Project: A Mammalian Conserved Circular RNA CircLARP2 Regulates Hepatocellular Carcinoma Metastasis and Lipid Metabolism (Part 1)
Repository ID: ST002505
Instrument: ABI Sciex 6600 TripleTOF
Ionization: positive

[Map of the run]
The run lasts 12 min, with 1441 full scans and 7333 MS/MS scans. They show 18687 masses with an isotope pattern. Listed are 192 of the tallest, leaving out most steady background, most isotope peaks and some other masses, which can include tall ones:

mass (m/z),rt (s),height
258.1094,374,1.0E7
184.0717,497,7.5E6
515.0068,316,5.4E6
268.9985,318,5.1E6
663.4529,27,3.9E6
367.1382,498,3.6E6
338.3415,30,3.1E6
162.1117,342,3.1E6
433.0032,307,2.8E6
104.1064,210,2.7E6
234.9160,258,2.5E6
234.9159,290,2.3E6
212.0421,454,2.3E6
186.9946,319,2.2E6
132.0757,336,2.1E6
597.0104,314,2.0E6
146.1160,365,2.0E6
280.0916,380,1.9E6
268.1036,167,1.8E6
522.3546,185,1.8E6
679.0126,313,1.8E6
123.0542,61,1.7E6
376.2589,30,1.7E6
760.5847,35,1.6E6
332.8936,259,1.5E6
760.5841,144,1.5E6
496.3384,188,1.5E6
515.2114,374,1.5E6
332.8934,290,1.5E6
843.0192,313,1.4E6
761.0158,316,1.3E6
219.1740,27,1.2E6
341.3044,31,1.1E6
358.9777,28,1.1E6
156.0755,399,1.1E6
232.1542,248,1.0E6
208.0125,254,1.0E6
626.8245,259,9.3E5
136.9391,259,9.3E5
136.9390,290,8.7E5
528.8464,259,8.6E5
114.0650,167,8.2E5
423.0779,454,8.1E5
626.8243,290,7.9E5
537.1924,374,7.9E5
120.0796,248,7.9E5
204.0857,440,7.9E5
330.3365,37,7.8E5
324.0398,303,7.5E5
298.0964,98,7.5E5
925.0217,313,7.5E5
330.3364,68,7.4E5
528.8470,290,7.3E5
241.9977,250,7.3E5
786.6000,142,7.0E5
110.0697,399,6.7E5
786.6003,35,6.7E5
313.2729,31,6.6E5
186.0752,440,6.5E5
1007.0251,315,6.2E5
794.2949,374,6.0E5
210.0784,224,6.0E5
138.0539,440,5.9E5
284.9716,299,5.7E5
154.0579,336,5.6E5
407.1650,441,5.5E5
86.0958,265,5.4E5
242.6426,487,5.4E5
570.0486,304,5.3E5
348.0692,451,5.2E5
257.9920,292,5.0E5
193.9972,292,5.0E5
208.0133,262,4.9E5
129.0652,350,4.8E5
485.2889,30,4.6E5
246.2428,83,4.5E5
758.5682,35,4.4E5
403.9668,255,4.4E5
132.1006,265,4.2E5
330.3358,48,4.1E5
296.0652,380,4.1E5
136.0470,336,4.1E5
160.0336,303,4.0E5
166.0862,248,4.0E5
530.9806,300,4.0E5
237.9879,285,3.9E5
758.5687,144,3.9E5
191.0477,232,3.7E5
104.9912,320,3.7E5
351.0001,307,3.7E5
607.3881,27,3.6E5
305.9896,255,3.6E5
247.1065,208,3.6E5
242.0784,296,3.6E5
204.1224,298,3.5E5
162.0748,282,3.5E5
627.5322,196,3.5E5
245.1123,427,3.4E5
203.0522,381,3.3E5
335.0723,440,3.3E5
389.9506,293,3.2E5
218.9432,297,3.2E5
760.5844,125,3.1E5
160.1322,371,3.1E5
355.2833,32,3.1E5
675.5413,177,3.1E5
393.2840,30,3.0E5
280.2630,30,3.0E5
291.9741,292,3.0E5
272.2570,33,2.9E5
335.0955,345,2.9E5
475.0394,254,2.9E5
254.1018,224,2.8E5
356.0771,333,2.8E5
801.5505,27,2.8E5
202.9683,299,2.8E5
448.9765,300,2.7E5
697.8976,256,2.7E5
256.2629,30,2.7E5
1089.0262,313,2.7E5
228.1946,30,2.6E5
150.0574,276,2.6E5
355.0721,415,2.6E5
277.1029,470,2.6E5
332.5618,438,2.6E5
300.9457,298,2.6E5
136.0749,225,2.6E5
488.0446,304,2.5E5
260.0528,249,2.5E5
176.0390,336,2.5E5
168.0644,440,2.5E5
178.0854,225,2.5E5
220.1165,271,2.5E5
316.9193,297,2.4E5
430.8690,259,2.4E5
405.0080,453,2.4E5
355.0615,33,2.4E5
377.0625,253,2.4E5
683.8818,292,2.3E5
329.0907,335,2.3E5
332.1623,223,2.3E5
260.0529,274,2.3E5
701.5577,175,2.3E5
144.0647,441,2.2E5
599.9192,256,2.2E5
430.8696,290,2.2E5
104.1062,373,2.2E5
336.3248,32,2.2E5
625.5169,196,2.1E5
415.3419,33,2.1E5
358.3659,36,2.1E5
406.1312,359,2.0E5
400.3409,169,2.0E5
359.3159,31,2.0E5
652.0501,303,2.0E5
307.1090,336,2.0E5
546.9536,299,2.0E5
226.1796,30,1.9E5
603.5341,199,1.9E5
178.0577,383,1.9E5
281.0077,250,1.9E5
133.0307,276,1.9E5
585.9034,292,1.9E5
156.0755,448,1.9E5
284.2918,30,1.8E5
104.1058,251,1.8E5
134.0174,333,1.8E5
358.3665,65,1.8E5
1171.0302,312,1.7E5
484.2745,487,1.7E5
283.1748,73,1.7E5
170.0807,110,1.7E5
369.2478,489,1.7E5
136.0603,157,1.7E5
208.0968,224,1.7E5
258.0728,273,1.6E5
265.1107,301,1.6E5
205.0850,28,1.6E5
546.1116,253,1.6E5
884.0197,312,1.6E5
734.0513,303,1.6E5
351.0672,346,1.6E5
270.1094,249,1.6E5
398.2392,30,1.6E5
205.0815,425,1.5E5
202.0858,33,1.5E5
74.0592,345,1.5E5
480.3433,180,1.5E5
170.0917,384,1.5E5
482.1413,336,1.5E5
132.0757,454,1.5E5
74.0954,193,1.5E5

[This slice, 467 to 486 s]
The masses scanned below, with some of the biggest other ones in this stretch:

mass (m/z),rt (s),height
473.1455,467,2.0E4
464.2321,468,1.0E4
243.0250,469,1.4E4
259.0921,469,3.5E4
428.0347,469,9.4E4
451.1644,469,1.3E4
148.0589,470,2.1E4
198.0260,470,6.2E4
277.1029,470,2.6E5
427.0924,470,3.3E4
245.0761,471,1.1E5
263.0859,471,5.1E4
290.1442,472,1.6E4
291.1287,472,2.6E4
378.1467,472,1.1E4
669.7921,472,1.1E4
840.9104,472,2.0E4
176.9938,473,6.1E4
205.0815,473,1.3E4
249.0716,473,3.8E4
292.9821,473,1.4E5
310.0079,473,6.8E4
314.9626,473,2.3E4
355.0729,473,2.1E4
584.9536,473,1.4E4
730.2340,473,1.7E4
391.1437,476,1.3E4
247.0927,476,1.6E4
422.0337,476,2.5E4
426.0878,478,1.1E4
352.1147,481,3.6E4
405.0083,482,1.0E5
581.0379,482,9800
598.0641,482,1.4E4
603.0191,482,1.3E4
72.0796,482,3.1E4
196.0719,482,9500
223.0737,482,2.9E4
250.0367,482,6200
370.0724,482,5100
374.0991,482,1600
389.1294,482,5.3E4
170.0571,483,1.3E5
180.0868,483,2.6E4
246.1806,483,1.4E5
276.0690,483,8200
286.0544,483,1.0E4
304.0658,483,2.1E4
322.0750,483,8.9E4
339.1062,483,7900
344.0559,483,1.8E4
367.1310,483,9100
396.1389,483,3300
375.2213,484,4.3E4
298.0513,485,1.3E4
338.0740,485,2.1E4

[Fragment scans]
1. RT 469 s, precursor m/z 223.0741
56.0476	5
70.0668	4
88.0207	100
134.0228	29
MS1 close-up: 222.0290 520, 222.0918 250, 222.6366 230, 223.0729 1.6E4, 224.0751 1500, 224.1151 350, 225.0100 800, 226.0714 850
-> Cystathionine, C7H14N2O4S, [M+H]+, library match (level 2). SMILES C(=O)(O)C(N)CCSCC(N)C(=O)O. Compound class: Carboxylic acids and derivatives.
Annotated peaks: m/z 88.0207 C3H6NS+ (C4H9NO4 lost)

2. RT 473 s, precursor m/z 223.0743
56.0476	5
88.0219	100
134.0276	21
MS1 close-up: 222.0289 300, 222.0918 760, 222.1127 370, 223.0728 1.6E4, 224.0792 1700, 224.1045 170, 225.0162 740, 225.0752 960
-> Likely Cystathionine, NC(CCSCC(N)C(=O)O)C(=O)O (C7H14N2O4S, [M+H]+). Likely class: Carboxylic acids and derivatives.
Annotated peaks: m/z 88.0219 C3H6NS+ (C4H9NO4 lost); m/z 134.0276 C4H8NO2S+ (C3H7NO2 lost)
Structure candidates for C7H14N2O4S [M+H]+, most likely first: Cystathionine, NC(CCSCC(N)C(=O)O)C(=O)O: 90%; something else: 10%

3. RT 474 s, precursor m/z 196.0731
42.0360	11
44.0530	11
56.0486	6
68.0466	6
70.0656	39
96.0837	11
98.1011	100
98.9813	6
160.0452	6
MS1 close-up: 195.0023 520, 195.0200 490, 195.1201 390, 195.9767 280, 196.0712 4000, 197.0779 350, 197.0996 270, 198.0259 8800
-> Ion formula probably C6H15NO4P+. The call may need more than this one scan. Much of the strong signal is not assigned to this ion.

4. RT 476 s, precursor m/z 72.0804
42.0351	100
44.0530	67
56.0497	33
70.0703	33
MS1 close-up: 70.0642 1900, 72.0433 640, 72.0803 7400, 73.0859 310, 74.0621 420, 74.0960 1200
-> Ion C4H10N+, likely [M+H]+ of C4H9N; structure open. A better scan would help confirm this.
Annotated peaks: m/z 42.0351 C2H4N+ (C2H6 lost); m/z 56.0497 C3H6N+ (CH4 lost)

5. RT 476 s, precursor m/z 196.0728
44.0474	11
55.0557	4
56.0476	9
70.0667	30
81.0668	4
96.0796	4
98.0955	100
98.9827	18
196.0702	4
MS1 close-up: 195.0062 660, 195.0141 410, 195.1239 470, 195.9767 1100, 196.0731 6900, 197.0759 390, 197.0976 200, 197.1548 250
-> Ion formula probably C6H15NO4P+. The call may need more than this one scan.
Annotated peaks: m/z 96.0796 C6H10N+; m/z 98.0955 C6H12N+ (H3PO4 lost); m/z 98.9827 H4O4P+ (C6H11N lost)

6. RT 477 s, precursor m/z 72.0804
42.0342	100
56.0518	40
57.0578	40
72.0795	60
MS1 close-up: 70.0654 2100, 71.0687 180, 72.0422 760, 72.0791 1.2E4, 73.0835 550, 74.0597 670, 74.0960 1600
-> Ion formula probably C4H10N+. May be an in-source fragment.
Annotated peaks: m/z 42.0342 C2H4N+ (C2H6 lost); m/z 72.0795 C4H10N+ (precursor)

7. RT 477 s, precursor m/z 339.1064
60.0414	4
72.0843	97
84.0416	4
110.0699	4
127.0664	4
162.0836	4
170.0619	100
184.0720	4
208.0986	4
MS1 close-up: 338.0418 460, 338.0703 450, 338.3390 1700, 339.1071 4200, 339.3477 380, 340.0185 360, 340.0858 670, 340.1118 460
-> Likely Demanyl phosphate, CN(C)CCOP(=O)(O)O (C4H12NO4P, [2M+H]+). Likely class: Organic phosphoric acids and derivatives. Another ion of the same compound would help confirm this.
Annotated peaks: m/z 184.0720 C5H15NO4P+ (C3H10NO4P lost)

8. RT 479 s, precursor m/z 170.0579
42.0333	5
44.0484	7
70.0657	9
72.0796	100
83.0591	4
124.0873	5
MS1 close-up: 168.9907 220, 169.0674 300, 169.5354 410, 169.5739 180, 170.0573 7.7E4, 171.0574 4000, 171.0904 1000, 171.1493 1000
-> Appears at about the same time as scan 7, and together they fit one molecule, C4H12NO4P, as [2M+H]+ there and [M+H]+ here. Likely Demanyl phosphate, CN(C)CCOP(=O)(O)O (C4H12NO4P, [M+H]+). Likely class: Organic phosphoric acids and derivatives.
Annotated peaks: m/z 42.0333 C2H4N+; m/z 44.0484 C2H6N+ (C2H7O4P lost); m/z 70.0657 C4H8N+; m/z 72.0796 C4H10N+ from *CCN(C)C
Structure candidates for C4H12NO4P [M+H]+, most likely first: Demanyl phosphate, CN(C)CCOP(=O)(O)O: 79%; something else: 21%

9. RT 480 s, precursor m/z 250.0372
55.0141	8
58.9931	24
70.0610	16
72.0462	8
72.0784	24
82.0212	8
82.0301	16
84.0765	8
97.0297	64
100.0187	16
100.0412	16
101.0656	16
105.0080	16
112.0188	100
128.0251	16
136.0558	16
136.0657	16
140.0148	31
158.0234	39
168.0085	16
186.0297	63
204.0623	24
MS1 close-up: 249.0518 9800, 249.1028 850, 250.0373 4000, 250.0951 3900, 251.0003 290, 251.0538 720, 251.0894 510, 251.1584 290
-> Ion C8H12NO6S+, likely [M+H]+ of C8H11NO6S; structure open. Likely class: Carboxylic acids and derivatives. A better scan would help confirm this. The spectrum may be mixed.
Annotated peaks: m/z 82.0301 C4H4NO+ (C4H8O5S lost); m/z 97.0297 C5H5O2+ (C3H7NO4S lost)

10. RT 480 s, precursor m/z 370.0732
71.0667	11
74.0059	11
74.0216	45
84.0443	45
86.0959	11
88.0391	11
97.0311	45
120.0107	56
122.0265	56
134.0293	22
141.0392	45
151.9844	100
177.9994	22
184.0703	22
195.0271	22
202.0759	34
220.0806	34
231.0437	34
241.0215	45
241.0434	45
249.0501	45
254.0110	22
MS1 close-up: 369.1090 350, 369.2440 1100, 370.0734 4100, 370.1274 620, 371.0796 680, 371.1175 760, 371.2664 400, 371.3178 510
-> Ion formula probably C11H20N3O7S2+.
Annotated peaks: m/z 74.0059 C2H4NS+; m/z 84.0443 C4H6NO+; m/z 86.0959 C5H12N+; m/z 88.0391 C3H6NO2+; m/z 120.0107 C3H6NO2S+; m/z 122.0265 C3H8NO2S+; m/z 141.0392 C3H9O6+; m/z 151.9844 C3H6NO2S2+; m/z 184.0703 C7H10N3O3+ (C4H10O4S2 lost); m/z 231.0437 C8H11N2O4S+ (C3H9NO3S lost); m/z 254.0110 C10H8NO5S+

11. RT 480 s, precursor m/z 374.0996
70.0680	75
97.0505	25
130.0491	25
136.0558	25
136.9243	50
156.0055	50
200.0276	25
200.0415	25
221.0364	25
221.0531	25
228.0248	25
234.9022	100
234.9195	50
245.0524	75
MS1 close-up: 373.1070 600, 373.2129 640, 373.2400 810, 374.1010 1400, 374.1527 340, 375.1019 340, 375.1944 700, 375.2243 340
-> Ion C12H21N3NaO7S+, likely [M+Na]+ of C12H21N3O7S; structure open. Likely class: Carboxylic acids and derivatives. Another ion of the same compound would help confirm this. The spectrum may be mixed.
Annotated peaks: m/z 130.0491 C5H8NO3+; m/z 221.0531 C8H10N2NaO4+ (C4H11NO3S lost)

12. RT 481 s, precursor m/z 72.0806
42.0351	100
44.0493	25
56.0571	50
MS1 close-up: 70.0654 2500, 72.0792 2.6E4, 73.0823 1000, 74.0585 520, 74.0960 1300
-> Ion formula probably C4H10N+. May be an in-source fragment.
Annotated peaks: m/z 42.0351 C2H4N+ (C2H6 lost); m/z 44.0493 C2H6N+ (C2H4 lost)

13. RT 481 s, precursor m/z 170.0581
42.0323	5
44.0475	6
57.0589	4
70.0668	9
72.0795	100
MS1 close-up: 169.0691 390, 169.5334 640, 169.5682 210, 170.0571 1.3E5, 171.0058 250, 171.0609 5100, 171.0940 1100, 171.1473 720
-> Appears at about the same time as scan 7, and together they fit one molecule, C4H12NO4P, as [2M+H]+ there and [M+H]+ here. Likely Demanyl phosphate, CN(C)CCOP(=O)(O)O (C4H12NO4P, [M+H]+). Likely class: Organic phosphoric acids and derivatives.
Annotated peaks: m/z 42.0323 C2H4N+; m/z 72.0795 C4H10N+ from *CCN(C)C
Structure candidates for C4H12NO4P [M+H]+, most likely first: Demanyl phosphate, CN(C)CCOP(=O)(O)O: 79%; something else: 21%

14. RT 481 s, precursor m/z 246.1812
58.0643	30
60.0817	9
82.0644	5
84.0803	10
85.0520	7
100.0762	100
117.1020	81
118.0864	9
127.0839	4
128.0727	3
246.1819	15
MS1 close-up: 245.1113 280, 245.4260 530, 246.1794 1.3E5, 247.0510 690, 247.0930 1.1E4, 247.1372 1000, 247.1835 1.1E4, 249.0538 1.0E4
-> Ion formula C11H24N3O3+; adduct and structure open. Likely class: Carboxylic acids and derivatives.
Annotated peaks: m/z 58.0643 C3H8N+ (C8H16N2O3 lost); m/z 60.0817 C3H10N+ (C8H14N2O3 lost); m/z 82.0644 C5H8N+ (C6H16N2O3 lost); m/z 84.0803 C5H10N+ (C6H14N2O3 lost); m/z 100.0762 C5H10NO+ (C6H14N2O2 lost); m/z 117.1020 C5H13N2O+ (C6H11NO2 lost); m/z 118.0864 C5H12NO2+ (C6H12N2O lost); m/z 246.1819 C11H24N3O3+ (precursor)
Structure candidates for C11H24N3O3 [M]+, most likely first: C[N+](C)(C)CC(=O)NCCCCC(N)C(=O)O: 22%; C[N+](C)(C)CC(=O)NC(CCCCN)C(=O)O (in silico): 12%; something else: 66%

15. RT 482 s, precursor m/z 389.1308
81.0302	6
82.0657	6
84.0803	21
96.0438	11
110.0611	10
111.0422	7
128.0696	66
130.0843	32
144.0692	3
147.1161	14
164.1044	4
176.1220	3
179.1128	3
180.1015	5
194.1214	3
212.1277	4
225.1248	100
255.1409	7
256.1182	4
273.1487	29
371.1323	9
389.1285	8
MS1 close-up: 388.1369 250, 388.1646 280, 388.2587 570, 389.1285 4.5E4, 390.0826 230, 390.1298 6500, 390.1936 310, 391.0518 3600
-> Ion C12H26N2O10P+, likely [M+H]+ of C12H25N2O10P; structure open. A better scan would help confirm this.
Annotated peaks: m/z 82.0657 C5H8N+; m/z 84.0803 C5H10N+; m/z 96.0438 C5H6NO+; m/z 110.0611 C6H8NO+; m/z 128.0696 C6H10NO2+; m/z 147.1161 C11H15+; m/z 180.1015 C10H14NO2+; m/z 212.1277 C11H18NO3+; m/z 389.1285 C12H26N2O10P+ (precursor)
Structure candidates for C12H25N2O10P [M+H]+, most likely first: Fructoselysine 6-phosphate, NC(CCCCNCC(=O)C(O)C(O)C(O)COP(=O)(O)O)C(=O)O: 24%; NC(CCCCNCC(=O)C(OP(=O)(O)O)C(O)C(O)CO)C(=O)O (in silico): 4%; NCCCCC(NCC(=O)C(OP(=O)(O)O)C(O)C(O)CO)C(=O)O: 3%; something else: 69%

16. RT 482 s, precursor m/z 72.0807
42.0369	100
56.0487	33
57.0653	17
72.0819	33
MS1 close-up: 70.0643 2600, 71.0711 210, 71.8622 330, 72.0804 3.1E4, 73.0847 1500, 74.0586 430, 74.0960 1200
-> Ion formula probably C4H10N+. May be an in-source fragment. Much of the strong signal is not assigned to this ion.

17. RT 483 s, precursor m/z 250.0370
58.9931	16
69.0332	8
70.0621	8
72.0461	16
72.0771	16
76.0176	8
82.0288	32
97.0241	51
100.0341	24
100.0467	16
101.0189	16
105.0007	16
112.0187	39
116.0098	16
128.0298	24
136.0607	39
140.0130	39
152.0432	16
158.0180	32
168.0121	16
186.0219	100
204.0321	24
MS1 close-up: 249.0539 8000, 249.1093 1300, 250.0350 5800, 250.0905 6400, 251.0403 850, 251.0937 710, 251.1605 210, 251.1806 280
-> Ion formula C8H12NO6S+; adduct and structure open.
Annotated peaks: m/z 69.0332 C4H5O+ (C4H7NO5S lost); m/z 82.0288 C4H4NO+ (C4H8O5S lost); m/z 105.0007 C3H5O2S+ (C5H7NO4 lost); m/z 136.0607 C4H10NO4+ (C4H2O2S lost); m/z 168.0121 C7H6NO2S+; m/z 186.0219 C7H8NO3S+ (CH2O2 + H2O lost); m/z 204.0321 C7H10NO4S+ (CH2O2 lost)

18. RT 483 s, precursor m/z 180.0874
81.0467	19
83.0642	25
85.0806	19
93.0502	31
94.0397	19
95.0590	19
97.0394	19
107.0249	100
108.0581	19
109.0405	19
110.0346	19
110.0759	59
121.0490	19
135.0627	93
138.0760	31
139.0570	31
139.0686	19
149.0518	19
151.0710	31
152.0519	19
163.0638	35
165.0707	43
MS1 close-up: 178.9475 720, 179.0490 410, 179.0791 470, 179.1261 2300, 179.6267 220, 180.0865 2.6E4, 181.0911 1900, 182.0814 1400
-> Ion formula probably C7H10N5O+. A better scan would help confirm this. Much of the strong signal is not assigned to this ion.

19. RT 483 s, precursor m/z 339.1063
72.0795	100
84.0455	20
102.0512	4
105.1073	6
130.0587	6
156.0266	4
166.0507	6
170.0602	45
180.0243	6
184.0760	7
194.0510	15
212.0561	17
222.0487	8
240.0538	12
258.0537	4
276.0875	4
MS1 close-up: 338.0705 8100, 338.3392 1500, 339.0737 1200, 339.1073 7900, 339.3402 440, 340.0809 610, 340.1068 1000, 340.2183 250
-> [2M+H]+ of C4H12NO4P; best candidate, uncertain: Demanyl phosphate, CN(C)CCOP(=O)(O)O. Likely class: Organic phosphoric acids and derivatives. Another ion of the same compound would help confirm this.
Annotated peaks: m/z 72.0795 C4H10N+; m/z 84.0455 C4H6NO+; m/z 166.0507 C8H8NO3+; m/z 240.0538 C7H16NO4P2+

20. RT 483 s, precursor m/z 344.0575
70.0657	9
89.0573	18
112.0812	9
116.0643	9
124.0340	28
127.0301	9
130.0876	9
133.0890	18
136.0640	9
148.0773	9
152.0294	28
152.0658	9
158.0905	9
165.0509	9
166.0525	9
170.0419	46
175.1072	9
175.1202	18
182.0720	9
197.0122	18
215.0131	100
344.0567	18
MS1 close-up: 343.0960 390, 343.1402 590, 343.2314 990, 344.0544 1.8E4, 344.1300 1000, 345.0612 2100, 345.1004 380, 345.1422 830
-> Ion formula C11H15NNaO10+; adduct and structure open. Another ion of the same compound would help confirm this.

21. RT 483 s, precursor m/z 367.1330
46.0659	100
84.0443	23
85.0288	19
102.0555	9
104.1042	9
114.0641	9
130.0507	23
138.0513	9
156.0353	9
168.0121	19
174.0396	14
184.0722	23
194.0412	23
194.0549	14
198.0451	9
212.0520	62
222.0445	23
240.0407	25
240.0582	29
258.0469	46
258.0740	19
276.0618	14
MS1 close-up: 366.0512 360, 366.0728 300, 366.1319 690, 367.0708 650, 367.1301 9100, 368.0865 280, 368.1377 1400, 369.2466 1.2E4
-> Low-mass fragments fit 102.0555 C4H8NO2+, 85.0288 C4H5O2+, 84.0443 C4H6NO+, 46.0659 C2H8N+. Commonly read as 84.0443 (glutamate or glutamine fragment), though other structures fit. Formula: undetermined. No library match.

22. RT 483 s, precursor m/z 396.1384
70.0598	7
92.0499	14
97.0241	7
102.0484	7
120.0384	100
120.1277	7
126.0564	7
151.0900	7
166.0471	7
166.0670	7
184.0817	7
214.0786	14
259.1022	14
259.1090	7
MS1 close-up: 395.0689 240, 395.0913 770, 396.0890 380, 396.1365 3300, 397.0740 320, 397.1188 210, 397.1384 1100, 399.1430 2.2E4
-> Ion formula probably C15H23N3NaO8+. Another ion of the same compound would help confirm this.

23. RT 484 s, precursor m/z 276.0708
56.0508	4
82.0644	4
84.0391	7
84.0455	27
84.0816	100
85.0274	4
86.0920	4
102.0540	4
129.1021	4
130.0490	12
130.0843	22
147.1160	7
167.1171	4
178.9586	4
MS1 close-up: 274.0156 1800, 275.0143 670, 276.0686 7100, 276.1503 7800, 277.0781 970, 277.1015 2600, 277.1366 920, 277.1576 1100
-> Ion formula probably C10H14NO8+. Another ion of the same compound would help confirm this. The spectrum may be mixed.
Annotated peaks: m/z 56.0508 C3H6N+; m/z 82.0644 C5H8N+ (C5H6O8 lost); m/z 84.0455 C4H6NO+ (C6H8O7 lost); m/z 84.0816 C5H10N+ (C5H4O8 lost); m/z 85.0274 C4H5O2+ (C6H9NO6 lost); m/z 102.0540 C4H8NO2+ (C6H6O6 lost); m/z 130.0490 C5H8NO3+ (C5H6O5 lost)

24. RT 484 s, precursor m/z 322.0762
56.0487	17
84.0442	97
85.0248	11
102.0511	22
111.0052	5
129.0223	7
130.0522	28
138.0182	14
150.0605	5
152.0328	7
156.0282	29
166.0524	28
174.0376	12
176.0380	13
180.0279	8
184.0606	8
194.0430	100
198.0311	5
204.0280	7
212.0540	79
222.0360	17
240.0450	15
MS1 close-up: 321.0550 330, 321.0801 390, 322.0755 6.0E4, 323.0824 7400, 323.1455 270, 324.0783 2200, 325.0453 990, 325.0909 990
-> Ion C11H16NO10+, likely [M+H]+ of C11H15NO10; structure open. Likely class: Carboxylic acids and derivatives.
Annotated peaks: m/z 56.0487 C3H6N+; m/z 84.0442 C4H6NO+; m/z 138.0182 C6H4NO3+ (C5H12O7 lost); m/z 152.0328 C7H6NO3+ (C4H10O7 lost); m/z 156.0282 C6H6NO4+ (C5H10O6 lost); m/z 180.0279 C8H6NO4+; m/z 184.0606 C8H10NO4+ (C3H6O6 lost); m/z 194.0430 C9H8NO4+; m/z 204.0280 C10H6NO4+; m/z 212.0540 C9H10NO5+ (C2H6O5 lost)

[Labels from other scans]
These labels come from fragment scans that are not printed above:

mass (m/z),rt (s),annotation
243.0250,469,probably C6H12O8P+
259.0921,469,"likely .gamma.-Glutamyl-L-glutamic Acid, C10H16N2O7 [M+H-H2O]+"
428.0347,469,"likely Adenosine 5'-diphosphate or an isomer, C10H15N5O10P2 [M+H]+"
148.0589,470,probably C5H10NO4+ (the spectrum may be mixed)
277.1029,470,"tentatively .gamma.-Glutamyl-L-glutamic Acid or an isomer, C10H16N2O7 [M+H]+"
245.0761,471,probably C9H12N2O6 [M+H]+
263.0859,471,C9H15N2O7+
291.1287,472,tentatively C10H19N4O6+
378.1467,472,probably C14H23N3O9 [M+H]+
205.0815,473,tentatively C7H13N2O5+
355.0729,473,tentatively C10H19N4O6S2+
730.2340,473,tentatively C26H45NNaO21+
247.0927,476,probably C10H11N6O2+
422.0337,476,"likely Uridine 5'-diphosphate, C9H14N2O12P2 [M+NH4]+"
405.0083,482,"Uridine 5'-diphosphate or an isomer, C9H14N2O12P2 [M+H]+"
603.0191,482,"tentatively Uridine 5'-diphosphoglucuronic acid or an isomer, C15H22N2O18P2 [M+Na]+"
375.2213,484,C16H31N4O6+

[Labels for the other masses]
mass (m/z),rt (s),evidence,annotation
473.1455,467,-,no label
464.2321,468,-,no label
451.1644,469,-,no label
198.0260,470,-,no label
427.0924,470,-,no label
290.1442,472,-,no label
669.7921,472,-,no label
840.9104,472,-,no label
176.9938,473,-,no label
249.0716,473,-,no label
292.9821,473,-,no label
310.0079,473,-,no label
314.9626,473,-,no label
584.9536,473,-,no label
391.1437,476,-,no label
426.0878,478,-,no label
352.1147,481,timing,probably [M+H]+ of the molecule that gives 374.0991 (C12H21N3O7S)
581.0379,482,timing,probably [M+H]+ of the molecule that gives 603.0191 (tentatively Uridine 5'-diphosphoglucuronic acid or an isomer)
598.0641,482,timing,probably [M+NH4]+ of the molecule that gives 603.0191 (tentatively Uridine 5'-diphosphoglucuronic acid or an isomer)
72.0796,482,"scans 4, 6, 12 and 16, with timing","C4H10N+, probably an in-source fragment of the molecule that gives 170.0571 (likely Demanyl phosphate)"
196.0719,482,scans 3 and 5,tentatively C6H15NO4P+ (the spectrum may be mixed)
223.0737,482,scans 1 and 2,"putatively Cystathionine, C7H14N2O4S [M+H]+"
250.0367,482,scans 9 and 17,probably C8H11NO6S [M+H]+ (the spectrum may be mixed)
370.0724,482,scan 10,tentatively C11H20N3O7S2+
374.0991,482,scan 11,probably C12H21N3O7S [M+Na]+ (the spectrum may be mixed)
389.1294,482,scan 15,probably C12H25N2O10P [M+H]+
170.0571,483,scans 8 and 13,"likely Demanyl phosphate, C4H12NO4P [M+H]+"
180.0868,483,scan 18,tentatively C7H10N5O+ (the spectrum may be mixed)
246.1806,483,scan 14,C11H24N3O3+
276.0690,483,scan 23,tentatively C10H14NO8+ (the spectrum may be mixed)
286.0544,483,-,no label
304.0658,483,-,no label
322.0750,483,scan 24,probably C11H15NO10 [M+H]+
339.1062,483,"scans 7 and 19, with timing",probably [2M+H]+ of the molecule that gives 170.0571 (likely Demanyl phosphate)
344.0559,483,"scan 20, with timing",probably [M+Na]+ of the molecule that gives 322.0750 (C11H15NO10)
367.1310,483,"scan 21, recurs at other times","no label (perhaps background, or a peak's tail)"
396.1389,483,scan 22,tentatively C15H23N3NaO8+
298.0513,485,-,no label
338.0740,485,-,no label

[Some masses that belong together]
- At 482 s, 3 masses probably come from one molecule, tentatively Uridine 5'-diphosphoglucuronic acid or an isomer (C15H22N2O18P2): 603.0191 [M+Na]+, 581.0379 [M+H]+ and 598.0641 [M+NH4]+.
- At 482 s, 2 masses probably come from one molecule, C12H21N3O7S: 374.0991 [M+Na]+ and 352.1147 [M+H]+.
- At 483 s, 3 masses probably come from one molecule, likely Demanyl phosphate (C4H12NO4P): 170.0571 [M+H]+, 339.1062 [2M+H]+ and 72.0796 fragment.
- At 483 s, 2 masses probably come from one molecule, C11H15NO10: 322.0750 [M+H]+ and 344.0559 [M+Na]+.